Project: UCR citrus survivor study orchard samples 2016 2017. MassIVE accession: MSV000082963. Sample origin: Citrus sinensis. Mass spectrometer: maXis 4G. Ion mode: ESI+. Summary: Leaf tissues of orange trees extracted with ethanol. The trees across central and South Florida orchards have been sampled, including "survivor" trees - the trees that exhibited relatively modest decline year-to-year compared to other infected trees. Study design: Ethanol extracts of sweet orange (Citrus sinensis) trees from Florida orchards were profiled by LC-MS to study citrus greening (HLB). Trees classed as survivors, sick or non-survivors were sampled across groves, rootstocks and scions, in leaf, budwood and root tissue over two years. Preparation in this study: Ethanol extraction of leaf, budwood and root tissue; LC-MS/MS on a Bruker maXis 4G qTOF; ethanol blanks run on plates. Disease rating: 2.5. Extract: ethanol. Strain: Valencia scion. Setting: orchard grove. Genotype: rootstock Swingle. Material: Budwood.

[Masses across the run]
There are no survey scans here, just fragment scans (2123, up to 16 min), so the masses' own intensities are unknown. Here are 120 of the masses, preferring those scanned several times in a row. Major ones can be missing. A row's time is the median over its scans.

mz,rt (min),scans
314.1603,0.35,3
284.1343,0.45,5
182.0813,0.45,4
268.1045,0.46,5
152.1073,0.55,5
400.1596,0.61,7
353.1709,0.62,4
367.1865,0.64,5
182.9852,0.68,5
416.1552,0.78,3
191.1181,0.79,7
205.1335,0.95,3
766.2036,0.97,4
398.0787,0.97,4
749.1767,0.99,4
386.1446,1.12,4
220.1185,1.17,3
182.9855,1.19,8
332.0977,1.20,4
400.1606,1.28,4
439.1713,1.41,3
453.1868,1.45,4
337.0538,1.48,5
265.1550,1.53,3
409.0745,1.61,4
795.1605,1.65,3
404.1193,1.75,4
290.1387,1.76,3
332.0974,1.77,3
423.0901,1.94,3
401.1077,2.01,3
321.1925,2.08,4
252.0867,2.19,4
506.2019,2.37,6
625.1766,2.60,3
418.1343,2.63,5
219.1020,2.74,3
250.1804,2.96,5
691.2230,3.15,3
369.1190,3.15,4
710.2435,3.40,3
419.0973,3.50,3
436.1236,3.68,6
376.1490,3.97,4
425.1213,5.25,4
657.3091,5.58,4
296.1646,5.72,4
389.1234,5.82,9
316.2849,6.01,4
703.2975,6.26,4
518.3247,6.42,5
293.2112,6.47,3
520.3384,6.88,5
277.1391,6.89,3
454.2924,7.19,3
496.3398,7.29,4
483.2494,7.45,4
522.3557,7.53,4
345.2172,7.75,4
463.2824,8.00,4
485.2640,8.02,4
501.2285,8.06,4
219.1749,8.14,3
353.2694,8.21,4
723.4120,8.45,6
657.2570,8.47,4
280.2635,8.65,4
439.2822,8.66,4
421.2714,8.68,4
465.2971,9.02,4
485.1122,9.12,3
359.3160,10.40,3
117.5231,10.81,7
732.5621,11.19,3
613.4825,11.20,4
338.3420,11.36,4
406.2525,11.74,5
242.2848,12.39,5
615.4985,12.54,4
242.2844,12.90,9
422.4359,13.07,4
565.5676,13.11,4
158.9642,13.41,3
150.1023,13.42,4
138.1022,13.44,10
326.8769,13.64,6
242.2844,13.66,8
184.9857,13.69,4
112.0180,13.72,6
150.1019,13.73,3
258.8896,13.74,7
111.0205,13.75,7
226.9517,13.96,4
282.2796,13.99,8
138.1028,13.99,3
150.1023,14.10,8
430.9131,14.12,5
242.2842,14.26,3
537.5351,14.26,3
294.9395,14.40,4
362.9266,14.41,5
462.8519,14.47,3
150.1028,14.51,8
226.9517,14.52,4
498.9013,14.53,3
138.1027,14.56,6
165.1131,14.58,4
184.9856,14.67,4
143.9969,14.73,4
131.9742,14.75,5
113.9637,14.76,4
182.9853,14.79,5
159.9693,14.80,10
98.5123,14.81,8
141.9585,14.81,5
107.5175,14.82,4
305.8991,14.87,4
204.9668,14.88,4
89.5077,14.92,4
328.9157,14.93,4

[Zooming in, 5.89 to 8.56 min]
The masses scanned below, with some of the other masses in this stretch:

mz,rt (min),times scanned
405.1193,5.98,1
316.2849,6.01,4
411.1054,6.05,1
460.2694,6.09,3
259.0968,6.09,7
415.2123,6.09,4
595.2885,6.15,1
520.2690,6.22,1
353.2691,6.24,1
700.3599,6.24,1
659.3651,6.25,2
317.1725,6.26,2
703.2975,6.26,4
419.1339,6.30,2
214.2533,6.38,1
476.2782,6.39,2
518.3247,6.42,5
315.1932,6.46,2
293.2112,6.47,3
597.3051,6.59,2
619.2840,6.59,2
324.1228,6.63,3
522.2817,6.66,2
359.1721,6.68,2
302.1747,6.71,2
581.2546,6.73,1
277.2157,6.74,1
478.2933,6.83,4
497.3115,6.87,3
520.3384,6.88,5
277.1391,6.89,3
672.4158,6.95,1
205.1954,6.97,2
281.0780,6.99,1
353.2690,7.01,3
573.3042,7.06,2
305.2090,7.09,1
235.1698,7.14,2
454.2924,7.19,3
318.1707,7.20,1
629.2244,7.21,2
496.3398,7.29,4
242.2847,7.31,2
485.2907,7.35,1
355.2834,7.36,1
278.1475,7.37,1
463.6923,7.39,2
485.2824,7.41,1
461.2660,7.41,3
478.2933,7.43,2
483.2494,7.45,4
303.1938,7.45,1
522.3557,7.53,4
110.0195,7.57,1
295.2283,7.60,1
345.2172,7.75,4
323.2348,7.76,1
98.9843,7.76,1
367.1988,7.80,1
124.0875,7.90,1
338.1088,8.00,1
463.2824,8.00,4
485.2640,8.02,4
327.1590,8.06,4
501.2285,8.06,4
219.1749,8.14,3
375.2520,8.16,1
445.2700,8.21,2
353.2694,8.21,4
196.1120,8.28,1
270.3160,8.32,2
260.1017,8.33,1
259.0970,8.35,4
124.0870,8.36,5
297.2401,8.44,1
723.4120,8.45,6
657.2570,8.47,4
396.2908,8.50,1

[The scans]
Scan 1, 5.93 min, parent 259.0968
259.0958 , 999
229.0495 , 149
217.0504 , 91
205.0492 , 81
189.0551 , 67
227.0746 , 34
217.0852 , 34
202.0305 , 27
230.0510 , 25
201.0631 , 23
Ion C15H15O4+, likely [M+H]+ of C15H14O4; structure open. (p = 0.84).
Chance of each structure for C15H14O4 [M+H]+: Xanthoxyletin, COc1c2c(cc3oc(=O)ccc13)OC(C)(C)C=C2 0.24; 5-Methoxyseselin, COc1cc2c(c3oc(=O)ccc13)C=CC(C)(C)O2 0.07; none of these 0.69
Peak assignments: 259.0958 = C15H15O4+ precursor; 229.0495 = C13H9O4+ loss of C2H6; 217.0852 = C13H13O3+ loss of C2H2O; 217.0504 = C12H9O4+ loss of C3H6; 205.0492 = C11H9O4+ loss of C4H6; 189.0551 = C11H9O3+ loss of C4H6O

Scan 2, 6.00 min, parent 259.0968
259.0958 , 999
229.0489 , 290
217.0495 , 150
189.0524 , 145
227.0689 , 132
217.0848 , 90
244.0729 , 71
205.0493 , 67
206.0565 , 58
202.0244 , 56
Ion C15H15O4+, likely [M+H]+ of C15H14O4; structure open. (p = 0.86).
Chance of each structure for C15H14O4 [M+H]+: Xanthoxyletin, COc1c2c(cc3oc(=O)ccc13)OC(C)(C)C=C2 0.24; 5-Methoxyseselin, COc1cc2c(c3oc(=O)ccc13)C=CC(C)(C)O2 0.07; none of these 0.69
Peak assignments: 259.0958 = C15H15O4+ precursor; 229.0489 = C13H9O4+ loss of C2H6; 227.0689 = C14H11O3+ loss of CH4O; 217.0848 = C13H13O3+ loss of C2H2O; 217.0495 = C12H9O4+ loss of C3H6; 205.0493 = C11H9O4+ loss of C4H6

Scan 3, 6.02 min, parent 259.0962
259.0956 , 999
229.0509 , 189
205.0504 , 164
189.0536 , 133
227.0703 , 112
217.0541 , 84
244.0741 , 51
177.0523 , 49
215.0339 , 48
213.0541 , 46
Ion C15H15O4+, likely [M+H]+ of C15H14O4; structure open. (p = 0.72).
Chance of each structure for C15H14O4 [M+H]+: CC1=CCc2c(cc(O)c3c(=O)cc(C)oc23)OC1 0.05; Alloxanthoxyletin, COc1cc2oc(=O)ccc2c2c1C=CC(C)(C)O2 0.04; Ptaeroxylin, CC1=CCc2c(cc3oc(C)cc(=O)c3c2O)OC1 0.03; none of these 0.88
Peak assignments: 259.0956 = C15H15O4+ precursor; 229.0509 = C13H9O4+ loss of C2H6; 227.0703 = C14H11O3+ loss of CH4O; 215.0339 = C12H7O4+ loss of C3H8; 213.0541 = C13H9O3+ loss of C2H6O; 205.0504 = C11H9O4+ loss of C4H6; 189.0536 = C11H9O3+ loss of C4H6O

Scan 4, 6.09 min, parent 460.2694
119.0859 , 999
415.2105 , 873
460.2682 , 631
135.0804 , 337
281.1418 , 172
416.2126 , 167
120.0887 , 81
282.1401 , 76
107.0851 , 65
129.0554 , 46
Tentative composition C26H38NO6+. (p = 0.59).
Peak assignments: 460.2682 = C26H38NO6+ precursor; 415.2105 = C24H31O6+ loss of C2H7N; 135.0804 = C9H11O+; 129.0554 = C6H9O3+; 119.0859 = C9H11+; 107.0851 = C8H11+

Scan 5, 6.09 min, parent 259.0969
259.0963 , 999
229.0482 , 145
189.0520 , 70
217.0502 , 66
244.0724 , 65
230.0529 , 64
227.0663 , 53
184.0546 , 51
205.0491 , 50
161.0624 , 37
Ion C15H15O4+, likely [M+H]+ of C15H14O4; structure open.

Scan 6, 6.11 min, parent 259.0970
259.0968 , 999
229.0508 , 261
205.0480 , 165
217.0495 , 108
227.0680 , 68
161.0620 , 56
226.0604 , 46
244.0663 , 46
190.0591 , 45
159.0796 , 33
Ion C15H15O4+, likely [M+H]+ of C15H14O4; structure open.

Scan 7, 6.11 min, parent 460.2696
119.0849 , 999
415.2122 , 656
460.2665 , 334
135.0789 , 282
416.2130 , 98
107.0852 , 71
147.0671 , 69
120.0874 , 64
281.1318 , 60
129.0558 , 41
Tentative composition C26H38NO6+. (p = 0.59).
Peak assignments: 460.2665 = C26H38NO6+ precursor; 415.2122 = C24H31O6+ loss of C2H7N; 129.0558 = C6H9O3+; 119.0849 = C9H11+; 107.0852 = C8H11+

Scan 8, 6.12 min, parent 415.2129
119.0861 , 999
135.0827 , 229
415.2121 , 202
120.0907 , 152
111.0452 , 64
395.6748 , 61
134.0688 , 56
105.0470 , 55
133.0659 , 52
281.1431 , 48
Ion C24H31O6+, likely [M+H]+ of C24H30O6; structure open. (p = 0.82).
Peak assignments: 415.2121 = C24H31O6+ precursor; 133.0659 = C9H9O+; 119.0861 = C9H11+; 111.0452 = C6H7O2+

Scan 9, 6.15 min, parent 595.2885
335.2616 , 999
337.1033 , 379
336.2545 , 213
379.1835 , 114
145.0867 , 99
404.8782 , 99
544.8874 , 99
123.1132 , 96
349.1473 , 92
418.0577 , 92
A weak lead: LPI 18:3, C27H47O12P, [M+H]+. (p = 0.58).
Peak assignments: 349.1473 = C15H25O9+; 337.1033 = C13H22O8P+; 335.2616 = C21H35O3+; 145.0867 = C7H13O3+

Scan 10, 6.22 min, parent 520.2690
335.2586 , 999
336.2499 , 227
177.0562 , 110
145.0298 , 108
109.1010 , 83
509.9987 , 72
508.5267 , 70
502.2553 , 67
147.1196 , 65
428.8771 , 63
Tentative formulas, best first: C24H43NO9P+ 0.52. Top candidate: [M+H]+ of C24H42NO9P. Under C24H43NO9P+: assigned ions: 502.2553 C24H41NO8P+, 335.2586 C21H35O3+, 177.0562 C10H9O3+, 145.0298 C9H5O2+, 109.1010 C8H13+.

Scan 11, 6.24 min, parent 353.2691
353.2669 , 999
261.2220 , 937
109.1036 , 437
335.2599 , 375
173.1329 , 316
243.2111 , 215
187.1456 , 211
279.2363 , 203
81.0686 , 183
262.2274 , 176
Ion formula C21H37O4+; adduct and structure open. (p = 1.00).
Peak assignments: 353.2669 = C21H37O4+ precursor; 335.2599 = C21H35O3+ loss of H2O; 261.2220 = C18H29O+ loss of C3H8O3; 243.2111 = C18H27+; 173.1329 = C13H17+; 81.0686 = C6H9+

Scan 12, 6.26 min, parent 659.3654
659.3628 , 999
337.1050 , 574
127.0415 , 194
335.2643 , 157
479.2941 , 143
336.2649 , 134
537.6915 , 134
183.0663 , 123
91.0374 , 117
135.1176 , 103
Tentative composition C33H55O13+. This scan alone may not settle the call.

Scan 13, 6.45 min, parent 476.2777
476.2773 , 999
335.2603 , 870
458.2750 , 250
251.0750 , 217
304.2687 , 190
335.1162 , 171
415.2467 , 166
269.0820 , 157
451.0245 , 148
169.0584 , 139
Tentative composition C23H43NO7P+.

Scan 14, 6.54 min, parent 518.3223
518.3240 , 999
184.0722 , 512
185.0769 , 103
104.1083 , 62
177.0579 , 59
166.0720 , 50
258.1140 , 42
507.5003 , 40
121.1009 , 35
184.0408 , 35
LPC 18:3, C26H48NO7P, [M+H]+; lysophosphatidylcholine by its class-specific fragments.
Peak assignments: 518.3240 = C26H49NO7P+ precursor; 258.1140 = C15H16NO3+; 184.0722 = C5H15NO4P+; 184.0408 = C11H6NO2+; 121.1009 = C9H13+; 104.1083 = C5H14NO+

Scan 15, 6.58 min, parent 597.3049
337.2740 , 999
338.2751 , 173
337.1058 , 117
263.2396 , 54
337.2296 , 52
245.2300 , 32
A weak lead: LPI 18:2, C27H49O12P, [M+H]+. (p = 0.62).
Peak assignments: 337.2740 = C21H37O3+; 337.1058 = C13H22O8P+; 263.2396 = C18H31O+

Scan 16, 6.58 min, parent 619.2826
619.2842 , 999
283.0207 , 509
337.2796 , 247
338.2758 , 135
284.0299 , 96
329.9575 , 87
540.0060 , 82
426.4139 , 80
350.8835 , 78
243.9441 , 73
Elutes with scan 15, and together they fit one molecule, C27H49O12P, as [M+H]+ there and [M+Na]+ here. A weak lead: LPI 18:2, C27H49O12P, [M+Na]+. This ion alone may not settle the call. (p = 0.54)

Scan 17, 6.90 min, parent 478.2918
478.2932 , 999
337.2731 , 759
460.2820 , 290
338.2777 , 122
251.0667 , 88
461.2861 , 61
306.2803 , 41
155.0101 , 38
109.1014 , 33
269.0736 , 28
Fragments are those of a lysophosphatidylethanolamine. Mass fits LPE 18:2, C23H44NO7P, as [M+H]+. The chain is known only by its carbons and double bonds.
Peak assignments: 478.2932 = C23H45NO7P+ precursor; 460.2820 = C23H43NO6P+ loss of H2O; 337.2731 = C21H37O3+; 306.2803 = C20H36NO+; 251.0667 = C9H16O6P+; 155.0101 = C3H8O5P+; 109.1014 = C8H13+

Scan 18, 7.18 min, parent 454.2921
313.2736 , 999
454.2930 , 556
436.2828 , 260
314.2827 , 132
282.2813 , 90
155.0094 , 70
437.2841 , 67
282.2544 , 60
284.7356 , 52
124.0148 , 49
LPE 16:0, C21H44NO7P, [M+H]+; lysophosphatidylethanolamine by its class-specific fragments. The spectrum gives chain length, not branching or attachment site.
Peak assignments: 454.2930 = C21H45NO7P+ precursor; 436.2828 = C21H43NO6P+ loss of H2O; 313.2736 = C19H37O3+; 282.2813 = C18H36NO+; 155.0094 = C3H8O5P+; 124.0148 = C2H7NO3P+

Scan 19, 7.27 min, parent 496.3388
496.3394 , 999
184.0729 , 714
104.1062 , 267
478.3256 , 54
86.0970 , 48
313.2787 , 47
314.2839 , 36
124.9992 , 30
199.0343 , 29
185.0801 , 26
LPC 16:0, C24H50NO7P, [M+H]+; lysophosphatidylcholine by its class-specific fragments.
Peak assignments: 496.3394 = C24H51NO7P+ precursor; 314.2839 = C22H36N+; 184.0729 = C5H15NO4P+; 124.9992 = C2H6O4P+; 104.1062 = C5H14NO+; 86.0970 = C5H12N+

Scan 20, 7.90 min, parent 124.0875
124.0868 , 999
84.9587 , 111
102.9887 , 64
Tentative composition C6H10N3+. This scan alone may not settle the call.

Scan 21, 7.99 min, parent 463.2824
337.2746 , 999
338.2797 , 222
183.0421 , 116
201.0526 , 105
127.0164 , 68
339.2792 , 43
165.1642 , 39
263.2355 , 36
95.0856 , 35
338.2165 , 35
[M+H]+ of C23H43O7P; a weak lead is CCCCCC=CCC=CCCCCCCCC(=O)OCC(O)COP(=O)(O)OCC or something close to it. (p = 0.52). Class: Glycerophospholipids.
Chance of each structure for C23H43O7P [M+H]+: CCCCCC=CCC=CCCCCCCCC(=O)OCC(O)COP(=O)(O)OCC 0.41; CCCCCC=CCC=CCCCCCCCC(=O)OC(CO)COP(=O)(O)OCC (in silico) 0.05; none of these 0.54
Peak assignments: 337.2746 = C21H37O3+; 201.0526 = C5H14O6P+; 183.0421 = C5H12O5P+; 127.0164 = C2H8O4P+

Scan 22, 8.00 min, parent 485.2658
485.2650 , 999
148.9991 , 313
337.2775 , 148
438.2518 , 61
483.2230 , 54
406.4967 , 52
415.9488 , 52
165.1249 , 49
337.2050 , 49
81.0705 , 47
Comes out with scan 21, and the two masses fit one molecule, C23H43O7P, as [M+H]+ there and [M+Na]+ here. That would make the ion C23H43NaO7P+.

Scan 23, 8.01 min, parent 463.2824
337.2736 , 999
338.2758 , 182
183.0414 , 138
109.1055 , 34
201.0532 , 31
[M+H]+ of C23H43O7P; a weak lead is CCCCCC=CCC=CCCCCCCCC(=O)OCC(O)COP(=O)(O)OCC or something close to it. This scan alone may not settle the call. (p = 0.66).
Peak assignments: 337.2736 = C21H37O3+; 183.0414 = C5H12O5P+

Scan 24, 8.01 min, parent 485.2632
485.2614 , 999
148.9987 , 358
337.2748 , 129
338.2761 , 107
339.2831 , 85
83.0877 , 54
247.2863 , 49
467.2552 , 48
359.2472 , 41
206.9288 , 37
Appears at about the same time as scan 21, and the two masses fit one molecule, C23H43O7P, as [M+H]+ there and [M+Na]+ here. The ion is then C23H43NaO7P+.
Chance of each structure for C23H43O7P [M+Na]+: CCCCCC=CCC=CCCCCCCCC(=O)OCC(O)COP(=O)(O)OCC 0.38; none of these 0.62
Peak assignments: 485.2614 = C23H43NaO7P+ precursor; 467.2552 = C23H41NaO6P+ loss of H2O

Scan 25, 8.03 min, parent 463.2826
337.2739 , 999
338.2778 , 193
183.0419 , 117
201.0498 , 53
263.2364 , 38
[M+H]+ of C23H43O7P; a weak lead is CCCCCC=CCC=CCCCCCCCC(=O)OCC(O)COP(=O)(O)OCC or something close to it. (p = 0.52). Class: Glycerophospholipids.
Chance of each structure for C23H43O7P [M+H]+: CCCCCC=CCC=CCCCCCCCC(=O)OCC(O)COP(=O)(O)OCC 0.41; CCCCCC=CCC=CCCCCCCCC(=O)OC(CO)COP(=O)(O)OCC (in silico) 0.05; none of these 0.54
Peak assignments: 337.2739 = C21H37O3+; 183.0419 = C5H12O5P+

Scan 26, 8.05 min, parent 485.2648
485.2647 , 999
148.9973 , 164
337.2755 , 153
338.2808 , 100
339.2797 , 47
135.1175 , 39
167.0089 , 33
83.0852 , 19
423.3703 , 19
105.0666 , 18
Comes out with scan 21, and the two masses fit one molecule, C23H43O7P, as [M+H]+ there and [M+Na]+ here. So this ion is probably C23H43NaO7P+.
Chance of each structure for C23H43O7P [M+Na]+: CCCCCC=CCC=CCCCCCCCC(=O)OCC(O)COP(=O)(O)OCC 0.44; none of these 0.56
Peak assignments: 485.2647 = C23H43NaO7P+ precursor; 337.2755 = C21H37O3+; 167.0089 = C2H9NaO5P+; 148.9973 = C2H7NaO4P+; 135.1175 = C10H15+; 83.0852 = C6H11+

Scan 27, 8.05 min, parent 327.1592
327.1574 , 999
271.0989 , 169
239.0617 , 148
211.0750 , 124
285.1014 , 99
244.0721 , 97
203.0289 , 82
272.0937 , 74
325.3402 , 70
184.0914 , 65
Tentative composition C20H23O4+.

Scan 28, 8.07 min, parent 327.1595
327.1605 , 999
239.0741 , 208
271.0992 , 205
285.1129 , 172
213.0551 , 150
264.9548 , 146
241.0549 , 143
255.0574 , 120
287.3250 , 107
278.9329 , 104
Tentative composition C20H23O4+.

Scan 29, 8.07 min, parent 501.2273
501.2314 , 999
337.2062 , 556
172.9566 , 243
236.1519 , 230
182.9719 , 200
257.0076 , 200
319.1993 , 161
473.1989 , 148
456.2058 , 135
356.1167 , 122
Neutral losses: C2H4 to 473.1989, CH3NO to 456.2058.

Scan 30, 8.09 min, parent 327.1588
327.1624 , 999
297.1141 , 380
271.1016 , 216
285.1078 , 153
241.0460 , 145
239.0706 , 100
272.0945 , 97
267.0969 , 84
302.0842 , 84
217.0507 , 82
Ion C20H23O4+, likely [M+H]+ of C20H22O4; structure open.

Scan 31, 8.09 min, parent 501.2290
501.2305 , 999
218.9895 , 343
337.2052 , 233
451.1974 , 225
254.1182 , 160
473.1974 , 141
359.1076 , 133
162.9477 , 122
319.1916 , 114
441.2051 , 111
Neutral losses: C2H4 to 473.1974.

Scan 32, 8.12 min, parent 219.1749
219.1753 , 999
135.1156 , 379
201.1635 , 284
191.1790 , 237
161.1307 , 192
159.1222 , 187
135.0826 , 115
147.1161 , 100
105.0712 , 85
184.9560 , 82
Ion C15H23O+, likely [M+H]+ of C15H22O; structure open.

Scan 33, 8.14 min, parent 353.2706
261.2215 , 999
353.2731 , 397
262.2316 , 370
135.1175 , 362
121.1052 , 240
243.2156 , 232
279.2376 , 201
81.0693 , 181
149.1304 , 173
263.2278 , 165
Tentative composition C21H37O4+.

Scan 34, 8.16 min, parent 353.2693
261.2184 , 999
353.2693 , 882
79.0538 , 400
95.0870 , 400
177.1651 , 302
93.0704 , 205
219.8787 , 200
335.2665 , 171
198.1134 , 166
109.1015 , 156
Tentative composition C21H37O4+. Some main peaks are unassigned, so the spectrum may be mixed.

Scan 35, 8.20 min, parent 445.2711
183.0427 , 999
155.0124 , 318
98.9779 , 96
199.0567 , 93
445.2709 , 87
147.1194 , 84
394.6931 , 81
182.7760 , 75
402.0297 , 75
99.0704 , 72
Tentative composition C23H42O6P+. This ion alone may not settle the call. (p = 0.74).
Peak assignments: 445.2709 = C23H42O6P+ precursor; 183.0427 = C5H12O5P+

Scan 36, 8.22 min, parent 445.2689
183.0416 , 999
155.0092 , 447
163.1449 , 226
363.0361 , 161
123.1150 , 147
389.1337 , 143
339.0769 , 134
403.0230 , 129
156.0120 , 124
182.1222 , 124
Tentative composition C23H42O6P+. This ion alone may not settle the call. Some main peaks are unassigned, so the spectrum may be mixed.

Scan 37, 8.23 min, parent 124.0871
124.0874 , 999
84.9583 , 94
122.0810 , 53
Ion formula C6H10N3+; adduct and structure open. This scan alone may not settle the call.

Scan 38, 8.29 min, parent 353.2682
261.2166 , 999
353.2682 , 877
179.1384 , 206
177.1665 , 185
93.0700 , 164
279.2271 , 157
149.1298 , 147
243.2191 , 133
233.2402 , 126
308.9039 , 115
Ion formula C21H37O4+; adduct and structure open. This scan alone may not settle the call. Some main peaks are unassigned, so the spectrum may be mixed.

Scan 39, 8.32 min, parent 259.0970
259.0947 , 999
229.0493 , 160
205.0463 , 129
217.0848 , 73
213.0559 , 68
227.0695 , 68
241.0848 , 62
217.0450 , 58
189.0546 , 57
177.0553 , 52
Ion formula C15H15O4+; adduct and structure open.

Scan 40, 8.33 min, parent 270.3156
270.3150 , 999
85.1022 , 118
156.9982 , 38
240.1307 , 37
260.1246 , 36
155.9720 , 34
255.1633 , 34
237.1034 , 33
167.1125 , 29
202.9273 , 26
Ion formula C18H40N+; adduct and structure open.

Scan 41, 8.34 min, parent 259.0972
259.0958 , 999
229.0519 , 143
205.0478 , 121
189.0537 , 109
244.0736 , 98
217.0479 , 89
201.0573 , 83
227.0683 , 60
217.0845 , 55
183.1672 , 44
Ion formula C15H15O4+; adduct and structure open.

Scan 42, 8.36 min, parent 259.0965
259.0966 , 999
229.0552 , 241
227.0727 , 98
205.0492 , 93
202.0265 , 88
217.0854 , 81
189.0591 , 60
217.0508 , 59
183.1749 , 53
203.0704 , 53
Ion formula C15H15O4+; adduct and structure open.

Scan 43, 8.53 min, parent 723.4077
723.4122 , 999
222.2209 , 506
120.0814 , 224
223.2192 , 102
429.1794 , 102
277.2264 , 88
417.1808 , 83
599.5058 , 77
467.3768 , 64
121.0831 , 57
Fragments with one fitting formula: 120.0814 C8H10N+.

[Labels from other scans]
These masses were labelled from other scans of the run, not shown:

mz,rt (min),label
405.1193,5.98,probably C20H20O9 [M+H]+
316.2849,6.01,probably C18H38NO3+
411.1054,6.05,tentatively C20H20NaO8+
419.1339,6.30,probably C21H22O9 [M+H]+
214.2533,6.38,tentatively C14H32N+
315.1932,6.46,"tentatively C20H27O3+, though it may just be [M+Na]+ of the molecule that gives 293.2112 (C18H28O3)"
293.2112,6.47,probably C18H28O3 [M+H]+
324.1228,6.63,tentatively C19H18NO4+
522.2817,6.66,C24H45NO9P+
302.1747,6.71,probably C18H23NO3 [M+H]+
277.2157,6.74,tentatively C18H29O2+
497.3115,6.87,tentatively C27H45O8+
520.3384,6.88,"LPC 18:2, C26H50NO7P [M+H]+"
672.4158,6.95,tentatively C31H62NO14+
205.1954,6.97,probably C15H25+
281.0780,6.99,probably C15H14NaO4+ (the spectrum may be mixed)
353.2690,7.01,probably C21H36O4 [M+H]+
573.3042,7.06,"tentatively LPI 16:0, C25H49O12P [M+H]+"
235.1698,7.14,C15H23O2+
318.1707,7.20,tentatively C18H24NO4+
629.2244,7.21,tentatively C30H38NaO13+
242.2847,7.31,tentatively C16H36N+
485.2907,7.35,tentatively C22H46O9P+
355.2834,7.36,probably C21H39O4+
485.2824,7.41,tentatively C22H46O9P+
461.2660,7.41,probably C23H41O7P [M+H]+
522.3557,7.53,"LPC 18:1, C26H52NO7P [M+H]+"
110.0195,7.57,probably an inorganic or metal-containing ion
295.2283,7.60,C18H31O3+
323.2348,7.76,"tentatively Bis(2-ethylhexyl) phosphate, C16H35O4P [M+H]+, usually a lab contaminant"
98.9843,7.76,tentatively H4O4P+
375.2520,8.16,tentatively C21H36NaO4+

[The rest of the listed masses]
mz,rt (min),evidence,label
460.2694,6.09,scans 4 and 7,tentatively C26H38NO6+
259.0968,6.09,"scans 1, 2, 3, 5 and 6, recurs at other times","probably C15H14O4 [M+H]+ (perhaps background, or a peak's tail)"
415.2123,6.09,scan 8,probably C24H30O6 [M+H]+
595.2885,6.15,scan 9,"tentatively LPI 18:3, C27H47O12P [M+H]+"
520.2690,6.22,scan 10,no label
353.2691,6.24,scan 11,C21H37O4+
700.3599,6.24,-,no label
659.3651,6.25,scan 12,tentatively C33H55O13+
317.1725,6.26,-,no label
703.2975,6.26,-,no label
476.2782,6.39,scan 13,tentatively C23H43NO7P+
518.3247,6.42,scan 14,"LPC 18:3, C26H48NO7P [M+H]+"
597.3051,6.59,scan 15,"tentatively LPI 18:2, C27H49O12P [M+H]+"
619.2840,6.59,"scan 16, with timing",probably [M+Na]+ of the molecule that gives 597.3051 (tentatively LPI 18:2)
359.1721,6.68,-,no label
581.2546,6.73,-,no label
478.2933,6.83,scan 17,"LPE 18:2, C23H44NO7P [M+H]+"
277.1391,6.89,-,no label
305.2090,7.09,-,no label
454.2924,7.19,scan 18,"LPE 16:0, C21H44NO7P [M+H]+"
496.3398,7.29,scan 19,"LPC 16:0, C24H50NO7P [M+H]+"
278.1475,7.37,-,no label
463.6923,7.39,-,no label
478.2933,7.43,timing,probably [M+NH4]+ of the molecule that gives 461.2660 (C23H41O7P)
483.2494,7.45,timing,probably [M+Na]+ of the molecule that gives 461.2660 (C23H41O7P)
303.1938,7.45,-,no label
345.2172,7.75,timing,"probably [M+Na]+ of the molecule that gives 323.2348 (tentatively Bis(2-ethylhexyl) phosphate), usually a lab contaminant"
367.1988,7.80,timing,"probably [M+2Na-H]+ of the molecule that gives 323.2348 (tentatively Bis(2-ethylhexyl) phosphate), usually a lab contaminant"
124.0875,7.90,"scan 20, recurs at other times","tentatively C6H10N3+ (perhaps background, or a peak's tail)"
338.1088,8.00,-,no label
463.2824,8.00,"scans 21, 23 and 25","tentatively CCCCCC=CCC=CCCCCCCCC(=O)OCC(O)COP(=O)(O)OCC or an isomer, C23H43O7P [M+H]+"
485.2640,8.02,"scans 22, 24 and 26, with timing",probably [M+Na]+ of the molecule that gives 463.2824 (tentatively CCCCCC=CCC=CCCCCCCCC(=O)OCC(O)COP(=O)(O)OCC or an isomer)
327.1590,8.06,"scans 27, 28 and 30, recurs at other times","probably C20H22O4 [M+H]+ (perhaps background, or a peak's tail)"
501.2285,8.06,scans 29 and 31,no label
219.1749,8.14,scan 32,probably C15H22O [M+H]+
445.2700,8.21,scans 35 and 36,tentatively C23H42O6P+
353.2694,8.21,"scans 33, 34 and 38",tentatively C21H37O4+
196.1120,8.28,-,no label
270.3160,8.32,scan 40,probably C18H40N+
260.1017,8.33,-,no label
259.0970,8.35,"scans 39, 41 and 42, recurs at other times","probably C15H15O4+ (perhaps background, or a peak's tail)"
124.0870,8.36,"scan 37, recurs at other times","probably C6H10N3+ (perhaps background, or a peak's tail)"
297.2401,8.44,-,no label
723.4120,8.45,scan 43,no label
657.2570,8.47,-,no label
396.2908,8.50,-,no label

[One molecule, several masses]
- At 6.59 min, 2 masses probably come from one molecule, tentatively LPI 18:2 (C27H49O12P): 597.3051 [M+H]+ and 619.2840 [M+Na]+.
- At 7.41 min, 3 masses probably come from one molecule, C23H41O7P: 461.2660 [M+H]+, 483.2494 [M+Na]+ and 478.2933 [M+NH4]+.
- At 7.76 min, 3 masses probably come from one molecule, tentatively Bis(2-ethylhexyl) phosphate (C16H35O4P), usually a lab contaminant: 323.2348 [M+H]+, 345.2172 [M+Na]+ and 367.1988 [M+2Na-H]+.
- At 8.00 min, 2 masses probably come from one molecule, tentatively CCCCCC=CCC=CCCCCCCCC(=O)OCC(O)COP(=O)(O)OCC or an isomer (C23H43O7P): 463.2824 [M+H]+ and 485.2640 [M+Na]+.